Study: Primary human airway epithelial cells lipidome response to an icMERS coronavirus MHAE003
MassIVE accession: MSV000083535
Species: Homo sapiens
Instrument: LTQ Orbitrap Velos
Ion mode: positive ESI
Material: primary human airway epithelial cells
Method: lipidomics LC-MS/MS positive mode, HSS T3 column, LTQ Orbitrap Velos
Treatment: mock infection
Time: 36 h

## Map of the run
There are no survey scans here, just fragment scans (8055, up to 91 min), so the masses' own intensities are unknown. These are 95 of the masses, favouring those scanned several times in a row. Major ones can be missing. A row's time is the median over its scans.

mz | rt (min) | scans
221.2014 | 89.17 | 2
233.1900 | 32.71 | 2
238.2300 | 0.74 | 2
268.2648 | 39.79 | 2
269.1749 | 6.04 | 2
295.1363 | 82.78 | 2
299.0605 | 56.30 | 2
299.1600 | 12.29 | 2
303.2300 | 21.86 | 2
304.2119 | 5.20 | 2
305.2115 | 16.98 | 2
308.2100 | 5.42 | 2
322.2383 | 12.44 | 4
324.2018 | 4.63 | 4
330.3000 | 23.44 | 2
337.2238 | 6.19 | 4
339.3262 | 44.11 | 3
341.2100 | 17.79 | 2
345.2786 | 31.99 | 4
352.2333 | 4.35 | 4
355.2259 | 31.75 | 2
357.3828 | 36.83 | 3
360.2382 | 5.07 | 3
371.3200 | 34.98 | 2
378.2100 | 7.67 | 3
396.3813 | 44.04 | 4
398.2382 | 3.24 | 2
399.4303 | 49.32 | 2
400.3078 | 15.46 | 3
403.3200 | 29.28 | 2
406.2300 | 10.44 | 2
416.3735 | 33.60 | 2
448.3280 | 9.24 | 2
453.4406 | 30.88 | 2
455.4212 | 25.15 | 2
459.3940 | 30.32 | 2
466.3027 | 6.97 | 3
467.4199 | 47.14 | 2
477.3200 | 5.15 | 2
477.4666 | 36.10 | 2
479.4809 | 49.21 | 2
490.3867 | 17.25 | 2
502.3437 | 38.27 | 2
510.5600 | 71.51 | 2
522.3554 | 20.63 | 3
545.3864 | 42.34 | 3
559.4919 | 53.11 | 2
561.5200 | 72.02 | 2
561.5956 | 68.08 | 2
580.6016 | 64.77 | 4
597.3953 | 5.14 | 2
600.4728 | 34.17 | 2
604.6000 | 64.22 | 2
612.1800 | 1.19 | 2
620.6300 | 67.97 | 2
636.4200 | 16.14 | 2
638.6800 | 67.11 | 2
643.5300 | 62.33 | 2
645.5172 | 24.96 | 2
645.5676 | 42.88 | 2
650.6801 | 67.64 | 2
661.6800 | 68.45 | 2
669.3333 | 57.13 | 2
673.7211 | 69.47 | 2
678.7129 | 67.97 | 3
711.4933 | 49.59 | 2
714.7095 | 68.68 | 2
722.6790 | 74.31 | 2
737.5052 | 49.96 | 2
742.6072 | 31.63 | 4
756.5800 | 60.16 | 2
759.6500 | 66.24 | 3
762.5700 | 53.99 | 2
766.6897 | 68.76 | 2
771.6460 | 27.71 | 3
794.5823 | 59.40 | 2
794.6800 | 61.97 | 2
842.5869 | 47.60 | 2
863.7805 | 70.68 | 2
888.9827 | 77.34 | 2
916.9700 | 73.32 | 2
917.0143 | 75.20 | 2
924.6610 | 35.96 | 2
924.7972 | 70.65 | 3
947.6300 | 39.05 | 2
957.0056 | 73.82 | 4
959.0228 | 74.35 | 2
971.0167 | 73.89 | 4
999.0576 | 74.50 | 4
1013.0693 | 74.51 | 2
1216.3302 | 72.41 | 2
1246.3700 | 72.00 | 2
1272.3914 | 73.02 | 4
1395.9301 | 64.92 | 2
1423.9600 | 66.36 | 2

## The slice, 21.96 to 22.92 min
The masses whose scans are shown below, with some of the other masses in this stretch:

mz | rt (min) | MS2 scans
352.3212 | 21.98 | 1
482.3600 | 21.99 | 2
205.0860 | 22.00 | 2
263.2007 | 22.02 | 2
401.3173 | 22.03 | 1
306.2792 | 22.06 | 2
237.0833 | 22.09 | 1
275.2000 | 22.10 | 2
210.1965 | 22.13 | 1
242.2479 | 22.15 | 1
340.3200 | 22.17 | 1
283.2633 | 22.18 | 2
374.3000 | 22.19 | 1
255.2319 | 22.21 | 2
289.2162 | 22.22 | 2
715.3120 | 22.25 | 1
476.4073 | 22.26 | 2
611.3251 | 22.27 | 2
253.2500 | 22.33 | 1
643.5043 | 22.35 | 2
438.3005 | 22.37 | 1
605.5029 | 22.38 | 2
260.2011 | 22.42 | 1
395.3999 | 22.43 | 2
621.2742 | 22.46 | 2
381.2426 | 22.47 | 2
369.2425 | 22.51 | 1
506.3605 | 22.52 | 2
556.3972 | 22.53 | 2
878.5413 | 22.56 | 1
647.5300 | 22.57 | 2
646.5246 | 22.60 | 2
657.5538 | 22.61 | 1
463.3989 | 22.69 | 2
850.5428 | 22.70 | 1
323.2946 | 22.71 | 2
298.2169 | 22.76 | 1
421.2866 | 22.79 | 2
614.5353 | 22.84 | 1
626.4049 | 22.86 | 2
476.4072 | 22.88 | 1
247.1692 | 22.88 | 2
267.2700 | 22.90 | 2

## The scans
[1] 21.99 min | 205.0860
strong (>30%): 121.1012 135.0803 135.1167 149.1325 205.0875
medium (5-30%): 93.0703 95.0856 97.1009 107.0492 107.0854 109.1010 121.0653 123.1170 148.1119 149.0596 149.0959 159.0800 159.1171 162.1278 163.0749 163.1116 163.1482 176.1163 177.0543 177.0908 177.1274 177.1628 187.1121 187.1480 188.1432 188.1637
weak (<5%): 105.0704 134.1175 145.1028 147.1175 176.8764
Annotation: The ion is C12H13O3+. Estimated probability 0.94.
Assigned peaks:
- m/z 205.0875 C12H13O3+ precursor
- m/z 177.0908 C11H13O2+ (CO lost)
- m/z 177.0543 C10H9O3+ (C2H4 lost)
- m/z 163.0749 C10H11O2+ (C2H2O lost)
- m/z 159.0800 C11H11O+ (CH2O2 lost)
- m/z 149.0959 C10H13O+ (C2O2 lost)
- m/z 149.0596 C9H9O2+ (C3H4O lost)
- m/z 135.0803 C9H11O+ (C3H2O2 lost)
- m/z 121.1012 C9H13+ (C3O3 lost)
- m/z 121.0653 C8H9O+ (C4H4O2 lost)
- m/z 107.0854 C8H11+ (C4H2O3 lost)
- m/z 107.0492 C7H7O+ (C5H6O2 lost)
- m/z 93.0703 C7H9+

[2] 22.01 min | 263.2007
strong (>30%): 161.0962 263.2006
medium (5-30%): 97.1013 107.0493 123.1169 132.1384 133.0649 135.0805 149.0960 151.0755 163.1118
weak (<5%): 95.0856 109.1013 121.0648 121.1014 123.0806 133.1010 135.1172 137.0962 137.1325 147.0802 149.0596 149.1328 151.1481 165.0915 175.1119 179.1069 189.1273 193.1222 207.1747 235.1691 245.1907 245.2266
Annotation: The ion is C17H27O2+. Estimated probability 0.98.
Assigned peaks:
- m/z 263.2006 C17H27O2+ precursor
- m/z 235.1691 C15H23O2+ (C2H4 lost)
- m/z 193.1222 C12H17O2+ (C5H10 lost)
- m/z 189.1273 C13H17O+ (C4H10O lost)
- m/z 179.1069 C11H15O2+ (C6H12 lost)
- m/z 175.1119 C12H15O+ (C5H12O lost)
- m/z 165.0915 C10H13O2+ (C7H14 lost)
- m/z 163.1118 C11H15O+
- m/z 161.0962 C11H13O+
- m/z 151.0755 C9H11O2+
- m/z 149.0960 C10H13O+
- m/z 135.0805 C9H11O+
- m/z 133.0649 C9H9O+
- m/z 123.1169 C9H15+
- m/z 123.0806 C8H11O+
- m/z 109.1013 C8H13+
- m/z 107.0493 C7H7O+
- m/z 97.1013 C7H13+
- m/z 95.0856 C7H11+

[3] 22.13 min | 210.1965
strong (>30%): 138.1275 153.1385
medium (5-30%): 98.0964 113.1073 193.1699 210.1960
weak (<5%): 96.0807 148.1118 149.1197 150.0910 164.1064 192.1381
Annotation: Likely formula C12H23N3 ([M+H]+, ion C12H24N3+). Estimated probability 0.85.
Assigned peaks:
- m/z 210.1960 C12H24N3+ precursor
- m/z 193.1699 C12H21N2+ (NH3 lost)
- m/z 153.1385 C9H17N2+ (C3H7N lost)
- m/z 138.1275 C9H16N+ (C3H8N2 lost)
- m/z 113.1073 C6H13N2+ (C6H11N lost)
- m/z 98.0964 C6H12N+
- m/z 96.0807 C6H10N+

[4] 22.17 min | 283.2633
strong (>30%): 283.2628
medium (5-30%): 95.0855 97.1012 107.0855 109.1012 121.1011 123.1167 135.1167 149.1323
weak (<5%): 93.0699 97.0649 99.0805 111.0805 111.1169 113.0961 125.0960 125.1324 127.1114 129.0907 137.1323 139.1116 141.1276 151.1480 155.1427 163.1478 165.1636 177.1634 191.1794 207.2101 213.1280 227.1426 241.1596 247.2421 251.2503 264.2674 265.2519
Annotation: Likely formula C18H34O2 ([M+H]+, ion C18H35O2+). Estimated probability 0.93.
Assigned peaks:
- m/z 283.2628 C18H35O2+ precursor
- m/z 265.2519 C18H33O+ (H2O lost)
- m/z 247.2421 C18H31+ (2 H2O lost)
- m/z 207.2101 C15H27+ (C3H8O2 lost)
- m/z 165.1636 C12H21+
- m/z 155.1427 C10H19O+
- m/z 151.1480 C11H19+
- m/z 149.1323 C11H17+
- m/z 141.1276 C9H17O+
- m/z 139.1116 C9H15O+
- m/z 137.1323 C10H17+
- m/z 135.1167 C10H15+
- m/z 129.0907 C7H13O2+
- m/z 127.1114 C8H15O+
- m/z 125.1324 C9H17+
- m/z 125.0960 C8H13O+
- m/z 123.1167 C9H15+
- m/z 121.1011 C9H13+
- m/z 113.0961 C7H13O+
- m/z 111.1169 C8H15+
- m/z 111.0805 C7H11O+
- m/z 109.1012 C8H13+
- m/z 107.0855 C8H11+
- m/z 99.0805 C6H11O+
- m/z 97.1012 C7H13+
- m/z 97.0649 C6H9O+
- m/z 95.0855 C7H11+
- m/z 93.0699 C7H9+

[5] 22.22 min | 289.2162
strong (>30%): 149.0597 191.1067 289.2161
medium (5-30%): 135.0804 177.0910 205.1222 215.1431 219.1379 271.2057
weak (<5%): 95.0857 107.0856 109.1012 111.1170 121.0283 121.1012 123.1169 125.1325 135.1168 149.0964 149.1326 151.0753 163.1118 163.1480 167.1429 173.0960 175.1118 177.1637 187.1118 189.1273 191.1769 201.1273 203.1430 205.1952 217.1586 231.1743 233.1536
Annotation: The ion is C19H29O2+. Estimated probability 0.96.
Assigned peaks:
- m/z 289.2161 C19H29O2+ precursor
- m/z 271.2057 C19H27O+ (H2O lost)
- m/z 233.1536 C15H21O2+ (C4H8 lost)
- m/z 219.1379 C14H19O2+ (C5H10 lost)
- m/z 215.1431 C15H19O+ (C4H10O lost)
- m/z 205.1222 C13H17O2+ (C6H12 lost)
- m/z 201.1273 C14H17O+ (C5H12O lost)
- m/z 191.1067 C12H15O2+ (C7H14 lost)
- m/z 189.1273 C13H17O+
- m/z 187.1118 C13H15O+
- m/z 177.1637 C13H21+
- m/z 177.0910 C11H13O2+
- m/z 175.1118 C12H15O+
- m/z 163.1480 C12H19+
- m/z 149.1326 C11H17+
- m/z 149.0964 C10H13O+
- m/z 149.0597 C9H9O2+
- m/z 135.0804 C9H11O+
- m/z 123.1169 C9H15+
- m/z 121.1012 C9H13+
- m/z 109.1012 C8H13+

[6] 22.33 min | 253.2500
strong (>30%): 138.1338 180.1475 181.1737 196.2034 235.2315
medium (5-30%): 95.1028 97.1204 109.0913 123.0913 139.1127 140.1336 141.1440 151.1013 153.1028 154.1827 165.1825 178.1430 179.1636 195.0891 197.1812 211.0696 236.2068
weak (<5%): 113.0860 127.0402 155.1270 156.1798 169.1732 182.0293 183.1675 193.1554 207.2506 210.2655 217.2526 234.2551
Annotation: Not annotated.

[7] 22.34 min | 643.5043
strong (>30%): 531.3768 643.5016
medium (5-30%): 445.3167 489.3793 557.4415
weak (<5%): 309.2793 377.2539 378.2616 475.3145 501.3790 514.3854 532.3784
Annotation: Reads as inorganic or metal-containing ion. This scan alone may not settle the call. Estimated probability 0.61.

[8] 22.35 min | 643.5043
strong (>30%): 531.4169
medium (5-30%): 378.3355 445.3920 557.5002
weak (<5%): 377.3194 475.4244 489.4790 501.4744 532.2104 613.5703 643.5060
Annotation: Reads as inorganic or metal-containing ion. This scan alone may not settle the call. Estimated probability 0.70.

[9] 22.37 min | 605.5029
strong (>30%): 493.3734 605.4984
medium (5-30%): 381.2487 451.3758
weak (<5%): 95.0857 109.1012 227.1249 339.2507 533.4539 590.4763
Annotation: Reads as inorganic or metal-containing ion. This scan alone may not settle the call. Estimated probability 0.66.

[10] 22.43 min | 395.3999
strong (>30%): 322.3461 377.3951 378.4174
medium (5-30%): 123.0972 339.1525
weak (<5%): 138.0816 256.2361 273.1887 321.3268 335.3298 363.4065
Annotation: The ion is C25H51N2O+. This scan alone may not settle the call. Much of the strong signal is not assigned to this ion.

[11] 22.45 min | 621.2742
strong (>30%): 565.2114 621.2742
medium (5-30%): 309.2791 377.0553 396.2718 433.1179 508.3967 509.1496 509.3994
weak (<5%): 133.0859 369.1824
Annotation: Neutral losses: C4H8 to 565.2114. Formula candidates: C35H39F2N2O6+, score 0.32.

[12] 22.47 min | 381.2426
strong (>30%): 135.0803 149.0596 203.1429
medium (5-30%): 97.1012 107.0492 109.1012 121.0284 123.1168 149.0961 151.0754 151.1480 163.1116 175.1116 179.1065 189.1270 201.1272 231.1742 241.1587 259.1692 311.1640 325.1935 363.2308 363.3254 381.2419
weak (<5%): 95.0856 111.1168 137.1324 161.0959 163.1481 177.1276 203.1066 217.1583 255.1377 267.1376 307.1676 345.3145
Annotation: Ion formula probably C25H33O3+. Estimated probability 0.89.
Assigned peaks:
- m/z 381.2419 C25H33O3+ precursor
- m/z 363.2308 C25H31O2+ (H2O lost)
- m/z 311.1640 C20H23O3+ (C5H10 lost)
- m/z 259.1692 C17H23O2+
- m/z 241.1587 C17H21O+
- m/z 231.1742 C16H23O+
- m/z 217.1583 C15H21O+
- m/z 203.1429 C14H19O+
- m/z 203.1066 C13H15O2+
- m/z 201.1272 C14H17O+
- m/z 189.1270 C13H17O+
- m/z 179.1065 C11H15O2+
- m/z 175.1116 C12H15O+
- m/z 163.1116 C11H15O+
- m/z 151.1480 C11H19+
- m/z 151.0754 C9H11O2+
- m/z 149.0961 C10H13O+
- m/z 149.0596 C9H9O2+
- m/z 135.0803 C9H11O+
- m/z 123.1168 C9H15+
- m/z 121.0284 C7H5O2+
- m/z 109.1012 C8H13+
- m/z 107.0492 C7H7O+
- m/z 97.1012 C7H13+
- m/z 95.0856 C7H11+

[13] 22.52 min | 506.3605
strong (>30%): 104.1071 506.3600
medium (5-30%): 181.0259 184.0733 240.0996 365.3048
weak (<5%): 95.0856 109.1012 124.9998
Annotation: Likely formula C26H52NO6P ([M+H]+, ion C26H53NO6P+). Estimated probability 0.98.
Assigned peaks:
- m/z 506.3600 C26H53NO6P+ precursor
- m/z 365.3048 C23H41O3+
- m/z 240.0996 C8H19NO5P+
- m/z 184.0733 C5H15NO4P+
- m/z 181.0259 C5H10O5P+
- m/z 124.9998 C2H6O4P+
- m/z 104.1071 C5H14NO+

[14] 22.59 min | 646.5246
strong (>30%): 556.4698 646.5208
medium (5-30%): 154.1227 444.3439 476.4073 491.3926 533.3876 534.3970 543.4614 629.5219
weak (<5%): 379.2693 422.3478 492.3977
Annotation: Formula candidates: C36H72NO8+, score 0.46.

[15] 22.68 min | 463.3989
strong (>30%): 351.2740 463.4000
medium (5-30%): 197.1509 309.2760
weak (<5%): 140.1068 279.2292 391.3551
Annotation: Formula candidates: C27H51N4O2+, score 0.28.

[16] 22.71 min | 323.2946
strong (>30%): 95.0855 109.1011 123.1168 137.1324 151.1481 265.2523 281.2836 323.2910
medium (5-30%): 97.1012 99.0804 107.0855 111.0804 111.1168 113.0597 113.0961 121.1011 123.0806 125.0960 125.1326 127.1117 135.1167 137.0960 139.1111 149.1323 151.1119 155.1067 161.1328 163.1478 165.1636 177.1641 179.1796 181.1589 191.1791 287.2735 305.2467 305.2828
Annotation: The ion is C21H39O2+. Estimated probability 1.00.
Assigned peaks:
- m/z 323.2910 C21H39O2+ precursor
- m/z 305.2828 C21H37O+ (H2O lost)
- m/z 287.2735 C21H35+ (2 H2O lost)
- m/z 281.2836 C19H37O+ (C2H2O lost)
- m/z 265.2523 C18H33O+ (C3H6O lost)
- m/z 191.1791 C14H23+
- m/z 181.1589 C12H21O+
- m/z 179.1796 C13H23+
- m/z 177.1641 C13H21+
- m/z 165.1636 C12H21+
- m/z 163.1478 C12H19+
- m/z 161.1328 C12H17+
- m/z 155.1067 C9H15O2+
- m/z 151.1481 C11H19+
- m/z 151.1119 C10H15O+
- m/z 149.1323 C11H17+
- m/z 139.1111 C9H15O+
- m/z 137.1324 C10H17+
- m/z 137.0960 C9H13O+
- m/z 135.1167 C10H15+
- m/z 127.1117 C8H15O+
- m/z 125.1326 C9H17+
- m/z 125.0960 C8H13O+
- m/z 123.1168 C9H15+
- m/z 123.0806 C8H11O+
- m/z 121.1011 C9H13+
- m/z 113.0961 C7H13O+
- m/z 113.0597 C6H9O2+
- m/z 111.1168 C8H15+
- m/z 111.0804 C7H11O+
- m/z 109.1011 C8H13+
- m/z 107.0855 C8H11+
- m/z 99.0804 C6H11O+
- m/z 97.1012 C7H13+
- m/z 95.0855 C7H11+

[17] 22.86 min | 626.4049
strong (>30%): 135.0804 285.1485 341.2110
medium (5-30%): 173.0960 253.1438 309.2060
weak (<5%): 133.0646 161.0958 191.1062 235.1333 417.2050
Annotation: Likely formula C37H52O7 ([M+NH4]+, ion C37H56NO7+). Estimated probability 0.95.
Assigned peaks:
- m/z 341.2110 C22H29O3+
- m/z 309.2060 C18H29O4+
- m/z 285.1485 C18H21O3+
- m/z 253.1438 C14H21O4+
- m/z 173.0960 C12H13O+
- m/z 135.0804 C9H11O+
- m/z 133.0646 C9H9O+

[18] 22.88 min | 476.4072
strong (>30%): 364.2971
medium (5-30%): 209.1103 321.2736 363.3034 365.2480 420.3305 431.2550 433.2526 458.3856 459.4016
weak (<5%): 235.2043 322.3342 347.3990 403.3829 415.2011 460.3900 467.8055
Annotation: Formula candidates: C30H54NO3+, score 0.25.

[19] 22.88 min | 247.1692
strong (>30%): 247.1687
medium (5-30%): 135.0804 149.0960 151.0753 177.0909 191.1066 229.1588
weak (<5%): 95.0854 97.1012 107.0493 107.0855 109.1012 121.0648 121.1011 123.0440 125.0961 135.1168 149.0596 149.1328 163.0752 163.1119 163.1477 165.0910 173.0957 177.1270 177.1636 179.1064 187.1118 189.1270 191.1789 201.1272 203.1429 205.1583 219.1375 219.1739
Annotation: The ion is C16H23O2+. Estimated probability 1.00.
Assigned peaks:
- m/z 247.1687 C16H23O2+ precursor
- m/z 229.1588 C16H21O+ (H2O lost)
- m/z 219.1739 C15H23O+ (CO lost)
- m/z 219.1375 C14H19O2+ (C2H4 lost)
- m/z 203.1429 C14H19O+ (C2H4O lost)
- m/z 201.1272 C14H17O+ (C2H6O lost)
- m/z 191.1066 C12H15O2+ (C4H8 lost)
- m/z 177.1636 C13H21+ (C3H2O2 lost)
- m/z 177.1270 C12H17O+ (C4H6O lost)
- m/z 177.0909 C11H13O2+ (C5H10 lost)
- m/z 173.0957 C12H13O+ (C4H10O lost)
- m/z 165.0910 C10H13O2+ (C6H10 lost)
- m/z 163.1477 C12H19+ (C4H4O2 lost)
- m/z 163.1119 C11H15O+ (C5H8O lost)
- m/z 163.0752 C10H11O2+ (C6H12 lost)
- m/z 151.0753 C9H11O2+ (C7H12 lost)
- m/z 149.1328 C11H17+ (C5H6O2 lost)
- m/z 149.0960 C10H13O+ (C6H10O lost)
- m/z 149.0596 C9H9O2+ (C7H14 lost)
- m/z 135.1168 C10H15+
- m/z 135.0804 C9H11O+
- m/z 125.0961 C8H13O+
- m/z 123.0440 C7H7O2+
- m/z 121.1011 C9H13+
- m/z 109.1012 C8H13+
- m/z 107.0855 C8H11+

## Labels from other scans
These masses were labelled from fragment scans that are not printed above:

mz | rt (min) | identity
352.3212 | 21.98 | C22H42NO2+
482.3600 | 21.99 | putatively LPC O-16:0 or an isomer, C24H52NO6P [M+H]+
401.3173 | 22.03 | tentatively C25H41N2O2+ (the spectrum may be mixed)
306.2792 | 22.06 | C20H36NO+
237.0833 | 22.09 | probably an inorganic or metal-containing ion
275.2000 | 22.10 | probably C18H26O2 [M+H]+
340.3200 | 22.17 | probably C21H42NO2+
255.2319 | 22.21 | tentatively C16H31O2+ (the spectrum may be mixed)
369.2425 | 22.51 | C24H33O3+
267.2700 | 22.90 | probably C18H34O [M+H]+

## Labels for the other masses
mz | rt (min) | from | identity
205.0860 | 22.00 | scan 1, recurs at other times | C12H13O3+ (perhaps background, or a peak's tail)
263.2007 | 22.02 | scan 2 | C17H27O2+
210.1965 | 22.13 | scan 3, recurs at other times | probably C12H23N3 [M+H]+ (perhaps background, or a peak's tail)
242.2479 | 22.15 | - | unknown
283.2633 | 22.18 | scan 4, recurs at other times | probably C18H34O2 [M+H]+ (perhaps background, or a peak's tail)
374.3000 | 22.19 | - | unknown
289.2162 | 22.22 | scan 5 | C19H29O2+
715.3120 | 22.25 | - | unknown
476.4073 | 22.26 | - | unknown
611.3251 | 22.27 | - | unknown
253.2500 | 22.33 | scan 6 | unknown
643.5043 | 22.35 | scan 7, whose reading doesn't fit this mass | unknown
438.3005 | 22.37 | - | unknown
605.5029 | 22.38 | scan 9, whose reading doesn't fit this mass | unknown
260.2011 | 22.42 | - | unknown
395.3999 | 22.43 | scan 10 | probably C25H51N2O+ (the spectrum may be mixed)
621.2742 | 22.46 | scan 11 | unknown
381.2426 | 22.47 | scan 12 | tentatively C25H33O3+
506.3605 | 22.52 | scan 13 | probably C26H52NO6P [M+H]+
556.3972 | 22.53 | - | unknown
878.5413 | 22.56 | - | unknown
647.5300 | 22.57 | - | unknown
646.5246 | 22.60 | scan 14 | unknown
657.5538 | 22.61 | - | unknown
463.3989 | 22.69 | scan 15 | unknown
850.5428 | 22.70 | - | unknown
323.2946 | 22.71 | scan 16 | C21H39O2+
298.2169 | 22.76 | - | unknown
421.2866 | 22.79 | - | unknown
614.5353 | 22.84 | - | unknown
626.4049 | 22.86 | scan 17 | probably C37H52O7 [M+NH4]+
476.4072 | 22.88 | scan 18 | unknown
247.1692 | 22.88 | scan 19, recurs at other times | C16H23O2+ (perhaps background, or a peak's tail)